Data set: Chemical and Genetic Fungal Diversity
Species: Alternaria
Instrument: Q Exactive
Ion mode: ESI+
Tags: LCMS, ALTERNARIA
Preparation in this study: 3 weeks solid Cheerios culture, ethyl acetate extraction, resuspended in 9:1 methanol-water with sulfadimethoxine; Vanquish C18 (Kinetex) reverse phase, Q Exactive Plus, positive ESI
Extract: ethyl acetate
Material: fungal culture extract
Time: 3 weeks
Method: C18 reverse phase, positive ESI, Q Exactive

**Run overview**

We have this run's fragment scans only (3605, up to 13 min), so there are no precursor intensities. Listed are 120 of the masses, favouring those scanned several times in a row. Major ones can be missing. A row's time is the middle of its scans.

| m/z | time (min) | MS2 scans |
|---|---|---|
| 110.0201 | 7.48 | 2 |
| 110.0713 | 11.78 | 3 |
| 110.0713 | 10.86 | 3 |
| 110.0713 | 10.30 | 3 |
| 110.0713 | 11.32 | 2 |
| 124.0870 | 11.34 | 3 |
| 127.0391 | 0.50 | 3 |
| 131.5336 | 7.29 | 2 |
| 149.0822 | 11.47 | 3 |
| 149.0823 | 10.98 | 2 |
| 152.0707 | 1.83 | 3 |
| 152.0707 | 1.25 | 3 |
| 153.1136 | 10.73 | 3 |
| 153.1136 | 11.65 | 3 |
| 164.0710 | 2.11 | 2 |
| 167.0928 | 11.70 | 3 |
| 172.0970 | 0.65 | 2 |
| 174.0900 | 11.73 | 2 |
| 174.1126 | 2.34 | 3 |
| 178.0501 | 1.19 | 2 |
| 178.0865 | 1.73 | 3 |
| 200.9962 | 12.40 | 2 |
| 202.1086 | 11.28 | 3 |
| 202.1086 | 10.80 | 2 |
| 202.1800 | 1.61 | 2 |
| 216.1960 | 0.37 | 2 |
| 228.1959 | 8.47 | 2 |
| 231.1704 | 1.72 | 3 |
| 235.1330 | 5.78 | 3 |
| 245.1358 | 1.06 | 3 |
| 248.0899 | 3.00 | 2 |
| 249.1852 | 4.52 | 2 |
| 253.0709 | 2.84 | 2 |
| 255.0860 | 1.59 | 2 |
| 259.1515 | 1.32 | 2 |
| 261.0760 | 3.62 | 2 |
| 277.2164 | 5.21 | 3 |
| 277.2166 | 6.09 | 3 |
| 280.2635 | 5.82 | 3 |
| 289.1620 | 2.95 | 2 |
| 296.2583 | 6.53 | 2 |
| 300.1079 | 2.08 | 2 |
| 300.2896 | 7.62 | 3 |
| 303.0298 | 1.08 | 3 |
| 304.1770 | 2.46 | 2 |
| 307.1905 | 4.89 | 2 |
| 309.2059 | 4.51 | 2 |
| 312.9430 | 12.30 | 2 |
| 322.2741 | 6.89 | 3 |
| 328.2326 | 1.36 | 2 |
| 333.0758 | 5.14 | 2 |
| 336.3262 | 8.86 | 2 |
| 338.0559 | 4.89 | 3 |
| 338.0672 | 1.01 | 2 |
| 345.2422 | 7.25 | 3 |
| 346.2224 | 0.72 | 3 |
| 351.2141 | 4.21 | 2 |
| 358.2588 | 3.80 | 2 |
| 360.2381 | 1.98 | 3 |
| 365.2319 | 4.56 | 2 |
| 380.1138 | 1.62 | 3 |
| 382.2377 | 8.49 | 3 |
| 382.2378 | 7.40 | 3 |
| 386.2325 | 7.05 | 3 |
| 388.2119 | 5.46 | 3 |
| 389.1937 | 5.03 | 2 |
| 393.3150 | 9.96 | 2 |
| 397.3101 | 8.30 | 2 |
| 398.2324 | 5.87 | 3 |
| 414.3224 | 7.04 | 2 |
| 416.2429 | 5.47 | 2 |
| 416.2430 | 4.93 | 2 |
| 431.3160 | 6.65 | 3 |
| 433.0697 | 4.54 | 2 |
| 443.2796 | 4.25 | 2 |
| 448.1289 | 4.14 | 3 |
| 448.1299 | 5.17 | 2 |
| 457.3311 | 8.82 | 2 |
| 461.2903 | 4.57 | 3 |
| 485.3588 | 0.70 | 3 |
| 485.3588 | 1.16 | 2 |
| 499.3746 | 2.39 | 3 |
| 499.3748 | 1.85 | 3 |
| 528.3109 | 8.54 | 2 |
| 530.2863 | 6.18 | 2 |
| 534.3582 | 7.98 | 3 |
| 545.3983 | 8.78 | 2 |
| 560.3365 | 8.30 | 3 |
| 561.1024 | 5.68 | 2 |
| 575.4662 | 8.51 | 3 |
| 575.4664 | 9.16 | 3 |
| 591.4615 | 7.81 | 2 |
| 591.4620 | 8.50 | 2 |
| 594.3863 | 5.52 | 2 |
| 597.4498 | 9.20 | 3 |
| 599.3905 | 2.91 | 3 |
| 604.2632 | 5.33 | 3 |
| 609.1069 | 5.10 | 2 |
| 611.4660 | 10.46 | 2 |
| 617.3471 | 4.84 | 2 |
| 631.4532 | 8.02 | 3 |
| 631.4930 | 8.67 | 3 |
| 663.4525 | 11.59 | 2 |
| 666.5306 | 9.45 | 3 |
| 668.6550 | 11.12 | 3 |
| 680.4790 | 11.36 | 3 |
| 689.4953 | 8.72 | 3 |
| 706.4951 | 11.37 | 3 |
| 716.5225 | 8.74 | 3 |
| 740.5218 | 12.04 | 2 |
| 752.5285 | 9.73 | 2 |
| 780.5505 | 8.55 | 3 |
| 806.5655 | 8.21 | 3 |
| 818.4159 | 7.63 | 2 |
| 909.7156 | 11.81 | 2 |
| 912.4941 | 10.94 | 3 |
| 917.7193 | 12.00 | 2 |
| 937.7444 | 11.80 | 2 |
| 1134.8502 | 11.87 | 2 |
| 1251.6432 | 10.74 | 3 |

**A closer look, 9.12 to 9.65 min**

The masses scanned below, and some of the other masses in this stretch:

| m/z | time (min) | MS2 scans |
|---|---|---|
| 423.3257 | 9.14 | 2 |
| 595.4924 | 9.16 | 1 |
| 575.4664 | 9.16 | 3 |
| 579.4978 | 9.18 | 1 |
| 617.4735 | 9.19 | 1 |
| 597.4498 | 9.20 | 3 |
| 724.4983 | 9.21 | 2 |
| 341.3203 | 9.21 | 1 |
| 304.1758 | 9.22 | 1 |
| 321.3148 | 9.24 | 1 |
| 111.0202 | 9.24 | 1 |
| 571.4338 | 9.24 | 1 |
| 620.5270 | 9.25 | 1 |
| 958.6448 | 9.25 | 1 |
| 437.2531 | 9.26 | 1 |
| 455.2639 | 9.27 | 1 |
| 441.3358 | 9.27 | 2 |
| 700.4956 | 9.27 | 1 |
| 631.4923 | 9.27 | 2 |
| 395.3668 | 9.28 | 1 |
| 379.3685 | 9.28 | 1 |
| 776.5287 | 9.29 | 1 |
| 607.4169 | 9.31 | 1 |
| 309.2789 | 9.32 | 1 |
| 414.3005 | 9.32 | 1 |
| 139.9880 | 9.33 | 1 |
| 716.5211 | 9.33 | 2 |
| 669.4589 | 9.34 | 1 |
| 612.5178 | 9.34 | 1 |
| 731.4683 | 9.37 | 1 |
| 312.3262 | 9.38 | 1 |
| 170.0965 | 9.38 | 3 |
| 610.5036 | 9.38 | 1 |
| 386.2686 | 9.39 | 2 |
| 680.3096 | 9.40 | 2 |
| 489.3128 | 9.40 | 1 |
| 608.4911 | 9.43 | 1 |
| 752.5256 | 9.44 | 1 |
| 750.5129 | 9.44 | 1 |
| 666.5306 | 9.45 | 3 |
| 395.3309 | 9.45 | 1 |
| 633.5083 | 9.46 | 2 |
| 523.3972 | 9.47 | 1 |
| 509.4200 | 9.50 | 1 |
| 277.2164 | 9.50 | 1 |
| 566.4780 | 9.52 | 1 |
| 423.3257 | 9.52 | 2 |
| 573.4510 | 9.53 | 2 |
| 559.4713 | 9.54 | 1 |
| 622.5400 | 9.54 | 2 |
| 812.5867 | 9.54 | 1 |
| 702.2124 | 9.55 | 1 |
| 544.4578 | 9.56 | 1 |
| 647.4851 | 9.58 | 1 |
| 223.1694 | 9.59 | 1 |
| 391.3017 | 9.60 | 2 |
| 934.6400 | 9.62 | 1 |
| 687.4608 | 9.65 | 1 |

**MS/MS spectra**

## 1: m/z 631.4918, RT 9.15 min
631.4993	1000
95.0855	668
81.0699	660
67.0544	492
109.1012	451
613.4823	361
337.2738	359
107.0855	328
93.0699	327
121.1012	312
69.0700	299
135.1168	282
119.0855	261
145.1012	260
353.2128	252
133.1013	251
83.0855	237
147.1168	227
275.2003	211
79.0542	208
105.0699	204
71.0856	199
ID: Mass differences fit H2O to 613.4823. Candidate ion formulas, none certain: C39H67O6+, score 0.81. The first would be C39H66O6 as [M+H]+. Under C39H67O6+: fragment formulas: 613.4823 C39H65O5+, 337.2738 C21H37O3+, 275.2003 C18H27O2+, 147.1168 C11H15+, 145.1012 C11H13+, 135.1168 C10H15+, 133.1013 C10H13+, 119.0855 C9H11+, 109.1012 C8H13+, 107.0855 C8H11+, 105.0699 C8H9+, 95.0855 C7H11+, 93.0699 C7H9+, 83.0855 C6H11+, 81.0699 C6H9+, 79.0542 C6H7+, 71.0856 C5H11+, 69.0700 C5H9+, 67.0544 C5H7+. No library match.

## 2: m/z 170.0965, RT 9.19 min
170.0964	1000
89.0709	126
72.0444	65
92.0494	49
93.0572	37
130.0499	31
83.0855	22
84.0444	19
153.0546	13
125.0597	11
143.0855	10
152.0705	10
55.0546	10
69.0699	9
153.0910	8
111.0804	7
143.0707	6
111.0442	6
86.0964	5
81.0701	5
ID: The ion is C12H12N+.

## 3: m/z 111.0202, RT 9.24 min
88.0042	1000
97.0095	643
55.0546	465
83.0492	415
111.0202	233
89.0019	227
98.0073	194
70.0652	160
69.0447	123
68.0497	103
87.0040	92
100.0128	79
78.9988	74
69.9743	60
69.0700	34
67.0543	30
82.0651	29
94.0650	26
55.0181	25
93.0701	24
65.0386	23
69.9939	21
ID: No formula scored well. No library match.

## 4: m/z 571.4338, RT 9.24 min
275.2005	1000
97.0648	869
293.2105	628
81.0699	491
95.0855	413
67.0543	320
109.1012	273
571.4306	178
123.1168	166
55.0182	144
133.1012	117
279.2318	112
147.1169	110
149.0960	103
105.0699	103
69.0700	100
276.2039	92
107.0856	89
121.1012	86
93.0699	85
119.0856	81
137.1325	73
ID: Best ion formula, uncertain: C36H59O5+. This ion alone may not settle the call.
Assigned peaks: 55.0182 C3H3O+ | 67.0543 C5H7+ | 69.0700 C5H9+ | 81.0699 C6H9+ | 93.0699 C7H9+ | 95.0855 C7H11+ | 97.0648 C6H9O+ | 105.0699 C8H9+ | 107.0856 C8H11+ | 109.1012 C8H13+ | 119.0856 C9H11+ | 123.1168 C9H15+ | 133.1012 C10H13+ | 137.1325 C10H17+ | 147.1169 C11H15+ | 149.0960 C10H13O+ | 275.2005 C18H27O2+ | 279.2318 C18H31O2+ | 293.2105 C18H29O3+ | 571.4306 C36H59O5+ (precursor)

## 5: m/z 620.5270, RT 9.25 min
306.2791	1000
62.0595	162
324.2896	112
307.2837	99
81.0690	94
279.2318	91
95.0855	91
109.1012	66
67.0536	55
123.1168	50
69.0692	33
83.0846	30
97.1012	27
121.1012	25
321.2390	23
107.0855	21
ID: Best ion formula, uncertain: C38H70NO5+.
Assigned peaks: 62.0595 C2H8NO+ | 67.0536 C5H7+ | 81.0690 C6H9+ | 95.0855 C7H11+ | 109.1012 C8H13+ | 123.1168 C9H15+ | 279.2318 C18H31O2+ | 306.2791 C20H36NO+ | 324.2896 C20H38NO2+

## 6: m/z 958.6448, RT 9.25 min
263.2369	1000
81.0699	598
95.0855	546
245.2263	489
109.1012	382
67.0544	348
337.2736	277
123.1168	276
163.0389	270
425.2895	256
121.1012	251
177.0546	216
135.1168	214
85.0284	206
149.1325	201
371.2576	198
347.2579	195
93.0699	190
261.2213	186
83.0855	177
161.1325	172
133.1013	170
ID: Small ions: 161.1325 C12H17+, 149.1325 C11H17+, 135.1168 C10H15+, 133.1013 C10H13+, 123.1168 C9H15+, 109.1012 C8H13+, 95.0855 C7H11+, 93.0699 C7H9+, 85.0284 C4H5O2+, 83.0855 C6H11+, 81.0699 C6H9+, 67.0544 C5H7+. No formula scored well. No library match.

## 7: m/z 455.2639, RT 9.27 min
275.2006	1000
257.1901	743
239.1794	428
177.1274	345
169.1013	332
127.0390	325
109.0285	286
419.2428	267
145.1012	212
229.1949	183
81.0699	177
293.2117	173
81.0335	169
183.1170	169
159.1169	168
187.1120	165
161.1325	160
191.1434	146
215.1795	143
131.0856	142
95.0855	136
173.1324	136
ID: The ion is C24H39O8+.
Assigned peaks: 81.0335 C5H5O+ | 81.0699 C6H9+ | 95.0855 C7H11+ | 109.0285 C6H5O2+ | 127.0390 C6H7O3+ | 131.0856 C10H11+ | 145.1012 C11H13+ | 159.1169 C12H15+ | 161.1325 C12H17+ | 169.1013 C13H13+ | 173.1324 C13H17+ | 177.1274 C12H17O+ | 183.1170 C14H15+ | 187.1120 C13H15O+ | 191.1434 C13H19O+ | 215.1795 C16H23+ | 229.1949 C17H25+ | 239.1794 C18H23+ | 257.1901 C18H25O+ (loss of C6H14O7) | 275.2006 C18H27O2+ (loss of C6H12O6) | 293.2117 C18H29O3+ (loss of C6H10O5) | 419.2428 C24H35O6+ (loss of 2 H2O)

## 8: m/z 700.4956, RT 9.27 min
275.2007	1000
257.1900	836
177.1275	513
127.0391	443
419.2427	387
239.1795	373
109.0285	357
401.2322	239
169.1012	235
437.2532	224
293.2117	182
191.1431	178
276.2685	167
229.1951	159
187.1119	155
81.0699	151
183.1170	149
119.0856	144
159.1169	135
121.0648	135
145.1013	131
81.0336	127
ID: Small ions: 169.1012 C13H13+, 159.1169 C12H15+, 145.1013 C11H13+, 127.0391 C6H7O3+, 121.0648 C8H9O+, 119.0856 C9H11+, 109.0285 C6H5O2+, 81.0699 C6H9+, 81.0336 C5H5O+. No formula scored well. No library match.

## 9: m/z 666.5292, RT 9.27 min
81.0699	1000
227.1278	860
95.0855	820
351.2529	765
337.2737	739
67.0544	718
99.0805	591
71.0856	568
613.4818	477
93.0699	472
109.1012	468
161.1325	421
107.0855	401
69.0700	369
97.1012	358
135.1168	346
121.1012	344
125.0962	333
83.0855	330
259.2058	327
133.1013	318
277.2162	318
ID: Best ion formula, uncertain: C39H72NO7+. This ion alone may not settle the call.
Assigned peaks: 67.0544 C5H7+ | 69.0700 C5H9+ | 71.0856 C5H11+ | 81.0699 C6H9+ | 83.0855 C6H11+ | 93.0699 C7H9+ | 95.0855 C7H11+ | 97.1012 C7H13+ | 99.0805 C6H11O+ | 107.0855 C8H11+ | 109.1012 C8H13+ | 125.0962 C8H13O+ | 133.1013 C10H13+ | 135.1168 C10H15+ | 161.1325 C12H17+ | 227.1278 C12H19O4+ | 259.2058 C18H27O+ | 277.2162 C18H29O2+ | 337.2737 C21H37O3+ | 351.2529 C21H35O4+ | 613.4818 C39H65O5+ (loss of 2 H2O + NH3)

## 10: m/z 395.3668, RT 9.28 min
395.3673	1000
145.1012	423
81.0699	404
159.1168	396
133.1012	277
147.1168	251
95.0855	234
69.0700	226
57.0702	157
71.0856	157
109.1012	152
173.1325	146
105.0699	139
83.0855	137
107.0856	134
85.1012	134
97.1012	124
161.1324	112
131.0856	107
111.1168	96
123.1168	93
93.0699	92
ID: Likely formula C29H50O2 ([M+H-2H2O]+, ion C29H47+).
Assigned peaks: 57.0702 C4H9+ | 69.0700 C5H9+ | 71.0856 C5H11+ | 81.0699 C6H9+ | 83.0855 C6H11+ | 85.1012 C6H13+ | 93.0699 C7H9+ | 95.0855 C7H11+ | 97.1012 C7H13+ | 105.0699 C8H9+ | 107.0856 C8H11+ | 109.1012 C8H13+ | 111.1168 C8H15+ | 123.1168 C9H15+ | 131.0856 C10H11+ | 133.1012 C10H13+ | 145.1012 C11H13+ | 147.1168 C11H15+ | 159.1168 C12H15+ | 161.1324 C12H17+ | 173.1325 C13H17+ | 395.3673 C29H47+ (precursor)

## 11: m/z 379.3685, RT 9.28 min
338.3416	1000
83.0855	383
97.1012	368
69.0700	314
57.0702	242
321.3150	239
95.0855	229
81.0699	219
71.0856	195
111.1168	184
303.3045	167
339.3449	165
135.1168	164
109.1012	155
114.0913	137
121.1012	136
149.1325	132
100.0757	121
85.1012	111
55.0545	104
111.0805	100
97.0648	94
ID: Best ion formula, uncertain: C24H47N2O+. This ion alone may not settle the call.
Assigned peaks: 55.0545 C4H7+ | 57.0702 C4H9+ | 69.0700 C5H9+ | 71.0856 C5H11+ | 81.0699 C6H9+ | 83.0855 C6H11+ | 85.1012 C6H13+ | 95.0855 C7H11+ | 97.0648 C6H9O+ | 97.1012 C7H13+ | 100.0757 C5H10NO+ | 109.1012 C8H13+ | 111.0805 C7H11O+ | 111.1168 C8H15+ | 114.0913 C6H12NO+ | 135.1168 C10H15+ | 149.1325 C11H17+ | 303.3045 C22H39+ (loss of C2H8N2O) | 321.3150 C22H41O+ (loss of C2H6N2) | 338.3416 C22H44NO+ (loss of C2H3N)

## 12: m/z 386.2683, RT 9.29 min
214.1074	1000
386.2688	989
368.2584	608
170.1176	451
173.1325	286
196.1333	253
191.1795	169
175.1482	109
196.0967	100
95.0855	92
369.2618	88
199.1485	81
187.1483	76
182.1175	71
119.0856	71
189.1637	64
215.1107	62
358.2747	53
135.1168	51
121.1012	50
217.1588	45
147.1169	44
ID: Likely formula C24H35NO3 ([M+H]+, ion C24H36NO3+).
Assigned peaks: 95.0855 C7H11+ | 119.0856 C9H11+ | 135.1168 C10H15+ | 147.1169 C11H15+ | 170.1176 C9H16NO2+ | 173.1325 C13H17+ | 175.1482 C13H19+ | 182.1175 C10H16NO2+ | 187.1483 C14H19+ (loss of C10H17NO3) | 189.1637 C14H21+ (loss of C10H15NO3) | 191.1795 C14H23+ (loss of C10H13NO3) | 196.0967 C10H14NO3+ (loss of C14H22) | 196.1333 C11H18NO2+ (loss of C13H18O) | 199.1485 C15H19+ (loss of C9H17NO3) | 217.1588 C15H21O+ (loss of C9H15NO2) | 358.2747 C23H36NO2+ (loss of CO) | 368.2584 C24H34NO2+ (loss of H2O) | 386.2688 C24H36NO3+ (precursor)

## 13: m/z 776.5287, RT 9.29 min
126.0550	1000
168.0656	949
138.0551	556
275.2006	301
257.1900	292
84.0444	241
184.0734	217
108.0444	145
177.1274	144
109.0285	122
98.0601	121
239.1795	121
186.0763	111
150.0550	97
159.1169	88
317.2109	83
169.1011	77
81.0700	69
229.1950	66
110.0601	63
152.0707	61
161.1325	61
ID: Best ion formula, uncertain: C42H75NNaO10+. This ion alone may not settle the call.
Assigned peaks: 81.0700 C6H9+ | 84.0444 C4H6NO+ | 98.0601 C5H8NO+ | 108.0444 C6H6NO+ | 109.0285 C6H5O2+ | 110.0601 C6H8NO+ | 126.0550 C6H8NO2+ | 138.0551 C7H8NO2+ | 150.0550 C8H8NO2+ | 152.0707 C8H10NO2+ | 159.1169 C12H15+ | 161.1325 C12H17+ | 168.0656 C8H10NO3+ | 169.1011 C13H13+ | 177.1274 C12H17O+ | 186.0763 C8H12NO4+ | 229.1950 C17H25+ | 239.1795 C18H23+ | 257.1900 C18H25O+ | 275.2006 C18H27O2+ | 317.2109 C20H29O3+

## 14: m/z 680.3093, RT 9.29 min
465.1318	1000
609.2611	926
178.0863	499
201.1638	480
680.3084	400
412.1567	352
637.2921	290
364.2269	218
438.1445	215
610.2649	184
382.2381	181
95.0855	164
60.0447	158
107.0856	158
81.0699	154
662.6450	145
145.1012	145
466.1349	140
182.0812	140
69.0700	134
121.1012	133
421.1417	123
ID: Small ions: 145.1012 C11H13+, 107.0856 C8H11+, 95.0855 C7H11+, 81.0699 C6H9+, 69.0700 C5H9+, 60.0447 C2H6NO+. No formula scored well. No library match.

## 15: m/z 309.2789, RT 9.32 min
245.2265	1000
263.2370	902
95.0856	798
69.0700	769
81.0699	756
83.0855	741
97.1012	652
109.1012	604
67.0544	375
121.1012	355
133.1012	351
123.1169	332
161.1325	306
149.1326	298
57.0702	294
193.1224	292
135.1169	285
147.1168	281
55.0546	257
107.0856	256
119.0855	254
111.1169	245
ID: Likely formula C20H36O2 ([M+H]+, ion C20H37O2+).
Assigned peaks: 55.0546 C4H7+ | 57.0702 C4H9+ | 67.0544 C5H7+ | 69.0700 C5H9+ | 81.0699 C6H9+ | 83.0855 C6H11+ | 95.0856 C7H11+ | 97.1012 C7H13+ | 107.0856 C8H11+ | 109.1012 C8H13+ | 111.1169 C8H15+ (loss of C12H22O2) | 119.0855 C9H11+ | 123.1169 C9H15+ (loss of C11H22O2) | 133.1012 C10H13+ | 135.1169 C10H15+ (loss of C10H22O2) | 147.1168 C11H15+ | 149.1326 C11H17+ (loss of C9H20O2) | 161.1325 C12H17+ | 245.2265 C18H29+ | 263.2370 C18H31O+ (loss of C2H6O)

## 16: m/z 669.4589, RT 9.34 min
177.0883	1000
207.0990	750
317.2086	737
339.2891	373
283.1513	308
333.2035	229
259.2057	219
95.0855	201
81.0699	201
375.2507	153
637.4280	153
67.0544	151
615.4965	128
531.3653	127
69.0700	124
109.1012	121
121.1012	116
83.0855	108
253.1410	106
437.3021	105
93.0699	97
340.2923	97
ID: Small ions: 109.1012 C8H13+, 95.0855 C7H11+, 93.0699 C7H9+, 83.0855 C6H11+, 81.0699 C6H9+, 69.0700 C5H9+, 67.0544 C5H7+. No formula scored well. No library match.

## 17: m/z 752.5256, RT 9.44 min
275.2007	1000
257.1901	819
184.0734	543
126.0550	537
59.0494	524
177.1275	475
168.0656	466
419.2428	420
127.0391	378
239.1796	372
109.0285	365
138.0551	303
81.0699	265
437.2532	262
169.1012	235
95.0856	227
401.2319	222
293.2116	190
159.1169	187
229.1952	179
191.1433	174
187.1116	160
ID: [M+H]+ of PC 34:5, C42H74NO8P (rule-based lipid annotation).
Assigned peaks: 59.0494 C3H7O+ | 81.0699 C6H9+ | 95.0856 C7H11+ | 109.0285 C6H5O2+ | 126.0550 C6H8NO2+ | 127.0391 C6H7O3+ | 138.0551 C7H8NO2+ | 159.1169 C12H15+ | 168.0656 C8H10NO3+ | 169.1012 C13H13+ | 177.1275 C12H17O+ | 184.0734 C5H15NO4P+ | 187.1116 C13H15O+ | 191.1433 C13H19O+ | 229.1952 C17H25+ | 239.1796 C18H23+ | 257.1901 C18H25O+ | 275.2007 C18H27O2+ | 293.2116 C18H29O3+ | 401.2319 C24H33O5+

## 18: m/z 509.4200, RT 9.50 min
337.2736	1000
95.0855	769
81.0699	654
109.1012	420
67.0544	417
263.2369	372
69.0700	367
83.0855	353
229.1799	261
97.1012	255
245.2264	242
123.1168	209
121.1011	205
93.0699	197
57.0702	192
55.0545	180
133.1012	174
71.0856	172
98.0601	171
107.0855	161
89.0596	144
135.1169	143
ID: Best ion formula, uncertain: C31H57O5+.
Assigned peaks: 55.0545 C4H7+ | 57.0702 C4H9+ | 67.0544 C5H7+ | 69.0700 C5H9+ | 71.0856 C5H11+ | 81.0699 C6H9+ | 83.0855 C6H11+ | 93.0699 C7H9+ | 95.0855 C7H11+ | 97.1012 C7H13+ | 107.0855 C8H11+ | 109.1012 C8H13+ | 123.1168 C9H15+ | 133.1012 C10H13+ | 135.1169 C10H15+ | 229.1799 C13H25O3+ | 245.2264 C18H29+ | 263.2369 C18H31O+ | 337.2736 C21H37O3+ (loss of C10H20O2)

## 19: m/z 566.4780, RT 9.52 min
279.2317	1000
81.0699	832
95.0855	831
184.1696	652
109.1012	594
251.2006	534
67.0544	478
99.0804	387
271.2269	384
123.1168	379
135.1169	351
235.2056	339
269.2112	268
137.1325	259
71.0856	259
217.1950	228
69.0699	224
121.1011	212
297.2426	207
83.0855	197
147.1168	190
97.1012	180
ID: Best ion formula, uncertain: C34H64NO5+.
Assigned peaks: 67.0544 C5H7+ | 69.0699 C5H9+ | 71.0856 C5H11+ | 81.0699 C6H9+ | 83.0855 C6H11+ | 95.0855 C7H11+ | 97.1012 C7H13+ | 99.0804 C6H11O+ | 109.1012 C8H13+ | 123.1168 C9H15+ | 135.1169 C10H15+ | 137.1325 C10H17+ | 147.1168 C11H15+ | 184.1696 C11H22NO+ | 217.1950 C16H25+ | 235.2056 C16H27O+ | 251.2006 C16H27O2+ | 269.2112 C16H29O3+ | 271.2269 C16H31O3+ | 279.2317 C18H31O2+ | 297.2426 C18H33O3+

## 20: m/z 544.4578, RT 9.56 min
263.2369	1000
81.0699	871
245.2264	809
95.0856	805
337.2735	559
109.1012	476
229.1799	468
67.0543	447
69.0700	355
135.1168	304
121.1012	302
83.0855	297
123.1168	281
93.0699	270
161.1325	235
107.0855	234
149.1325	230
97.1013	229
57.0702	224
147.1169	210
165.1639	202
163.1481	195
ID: Best ion formula, uncertain: C31H62NO6+. This ion alone may not settle the call.
Assigned peaks: 57.0702 C4H9+ | 67.0543 C5H7+ | 69.0700 C5H9+ | 81.0699 C6H9+ | 83.0855 C6H11+ | 93.0699 C7H9+ | 95.0856 C7H11+ | 97.1013 C7H13+ | 107.0855 C8H11+ | 109.1012 C8H13+ | 123.1168 C9H15+ | 135.1168 C10H15+ | 147.1169 C11H15+ | 149.1325 C11H17+ | 161.1325 C12H17+ | 163.1481 C12H19+ | 165.1639 C12H21+ | 229.1799 C13H25O3+ | 245.2264 C18H29+ | 263.2369 C18H31O+

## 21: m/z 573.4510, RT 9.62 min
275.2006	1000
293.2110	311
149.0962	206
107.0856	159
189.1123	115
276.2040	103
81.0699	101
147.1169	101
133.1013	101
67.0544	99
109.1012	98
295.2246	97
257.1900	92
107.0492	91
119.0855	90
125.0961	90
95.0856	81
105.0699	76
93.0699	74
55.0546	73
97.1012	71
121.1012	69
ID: Best ion formula, uncertain: C36H61O5+. This ion alone may not settle the call.
Assigned peaks: 55.0546 C4H7+ | 67.0544 C5H7+ | 81.0699 C6H9+ | 93.0699 C7H9+ | 95.0856 C7H11+ | 97.1012 C7H13+ | 105.0699 C8H9+ | 107.0492 C7H7O+ | 107.0856 C8H11+ | 109.1012 C8H13+ | 119.0855 C9H11+ | 125.0961 C8H13O+ | 133.1013 C10H13+ | 147.1169 C11H15+ | 149.0962 C10H13O+ | 189.1123 C9H17O4+ | 257.1900 C18H25O+ | 275.2006 C18H27O2+ | 293.2110 C18H29O3+

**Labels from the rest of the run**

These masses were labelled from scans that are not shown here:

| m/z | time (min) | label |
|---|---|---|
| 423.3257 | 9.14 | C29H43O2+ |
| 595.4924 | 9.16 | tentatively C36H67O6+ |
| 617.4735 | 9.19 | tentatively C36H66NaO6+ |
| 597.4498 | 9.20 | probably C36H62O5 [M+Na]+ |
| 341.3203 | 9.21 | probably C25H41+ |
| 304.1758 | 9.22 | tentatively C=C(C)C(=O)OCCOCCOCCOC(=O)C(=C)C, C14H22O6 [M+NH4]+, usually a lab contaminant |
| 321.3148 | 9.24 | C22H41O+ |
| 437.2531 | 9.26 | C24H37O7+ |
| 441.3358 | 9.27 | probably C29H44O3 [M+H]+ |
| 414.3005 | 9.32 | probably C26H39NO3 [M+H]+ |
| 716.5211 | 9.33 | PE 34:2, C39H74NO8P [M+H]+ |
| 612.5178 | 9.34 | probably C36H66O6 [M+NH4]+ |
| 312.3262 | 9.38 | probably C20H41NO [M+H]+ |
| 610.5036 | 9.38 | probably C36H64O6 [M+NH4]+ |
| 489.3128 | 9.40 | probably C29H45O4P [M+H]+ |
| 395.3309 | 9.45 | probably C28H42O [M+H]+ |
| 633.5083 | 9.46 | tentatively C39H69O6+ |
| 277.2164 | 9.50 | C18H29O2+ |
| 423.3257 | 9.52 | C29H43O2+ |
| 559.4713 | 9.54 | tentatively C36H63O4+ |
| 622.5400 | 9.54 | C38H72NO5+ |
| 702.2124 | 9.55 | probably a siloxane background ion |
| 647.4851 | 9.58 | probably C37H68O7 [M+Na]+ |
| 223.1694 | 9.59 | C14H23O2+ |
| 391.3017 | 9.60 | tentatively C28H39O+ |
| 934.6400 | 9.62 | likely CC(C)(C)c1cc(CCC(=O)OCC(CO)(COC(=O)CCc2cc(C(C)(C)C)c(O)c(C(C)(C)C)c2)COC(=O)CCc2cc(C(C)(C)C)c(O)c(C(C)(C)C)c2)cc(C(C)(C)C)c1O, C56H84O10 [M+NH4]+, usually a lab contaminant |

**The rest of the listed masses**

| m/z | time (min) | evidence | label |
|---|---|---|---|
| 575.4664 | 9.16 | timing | probably [M+H]+ of the molecule that gives 597.4498 (C36H62O5) |
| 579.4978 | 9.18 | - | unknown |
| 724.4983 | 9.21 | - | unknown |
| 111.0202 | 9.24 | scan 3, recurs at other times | unknown (perhaps background, or a peak's tail) |
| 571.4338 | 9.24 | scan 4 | tentatively C36H59O5+ |
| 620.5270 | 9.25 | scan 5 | tentatively C38H70NO5+ |
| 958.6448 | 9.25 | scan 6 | unknown |
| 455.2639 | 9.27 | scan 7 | C24H39O8+ |
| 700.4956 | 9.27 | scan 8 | unknown |
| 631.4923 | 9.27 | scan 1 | unknown |
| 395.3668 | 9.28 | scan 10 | probably C29H50O2 [M+H-2H2O]+ |
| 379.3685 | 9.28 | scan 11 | tentatively C24H47N2O+ |
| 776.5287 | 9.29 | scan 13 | tentatively C42H75NNaO10+ |
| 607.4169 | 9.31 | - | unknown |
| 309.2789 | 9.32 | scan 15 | probably C20H36O2 [M+H]+ |
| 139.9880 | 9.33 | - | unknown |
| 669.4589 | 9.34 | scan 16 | unknown |
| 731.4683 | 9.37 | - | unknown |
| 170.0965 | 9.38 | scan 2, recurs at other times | probably C12H12N+ (perhaps background, or a peak's tail) |
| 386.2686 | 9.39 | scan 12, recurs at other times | probably C24H35NO3 [M+H]+ (perhaps background, or a peak's tail) |
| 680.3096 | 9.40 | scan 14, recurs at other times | unknown (perhaps background, or a peak's tail) |
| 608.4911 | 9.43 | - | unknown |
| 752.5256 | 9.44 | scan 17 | PC 34:5, C42H74NO8P [M+H]+ |
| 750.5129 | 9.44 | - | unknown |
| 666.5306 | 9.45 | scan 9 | tentatively C39H72NO7+ |
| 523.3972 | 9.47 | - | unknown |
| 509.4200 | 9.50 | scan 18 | tentatively C31H57O5+ |
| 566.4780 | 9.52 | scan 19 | tentatively C34H64NO5+ |
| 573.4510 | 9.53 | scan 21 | tentatively C36H61O5+ |
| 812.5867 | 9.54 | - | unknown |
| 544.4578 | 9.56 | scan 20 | tentatively C31H62NO6+ |
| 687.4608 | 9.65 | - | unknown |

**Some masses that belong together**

- At 9.20 min, 2 masses probably come from one molecule, C36H62O5: 597.4498 [M+Na]+ and 575.4664 [M+H]+.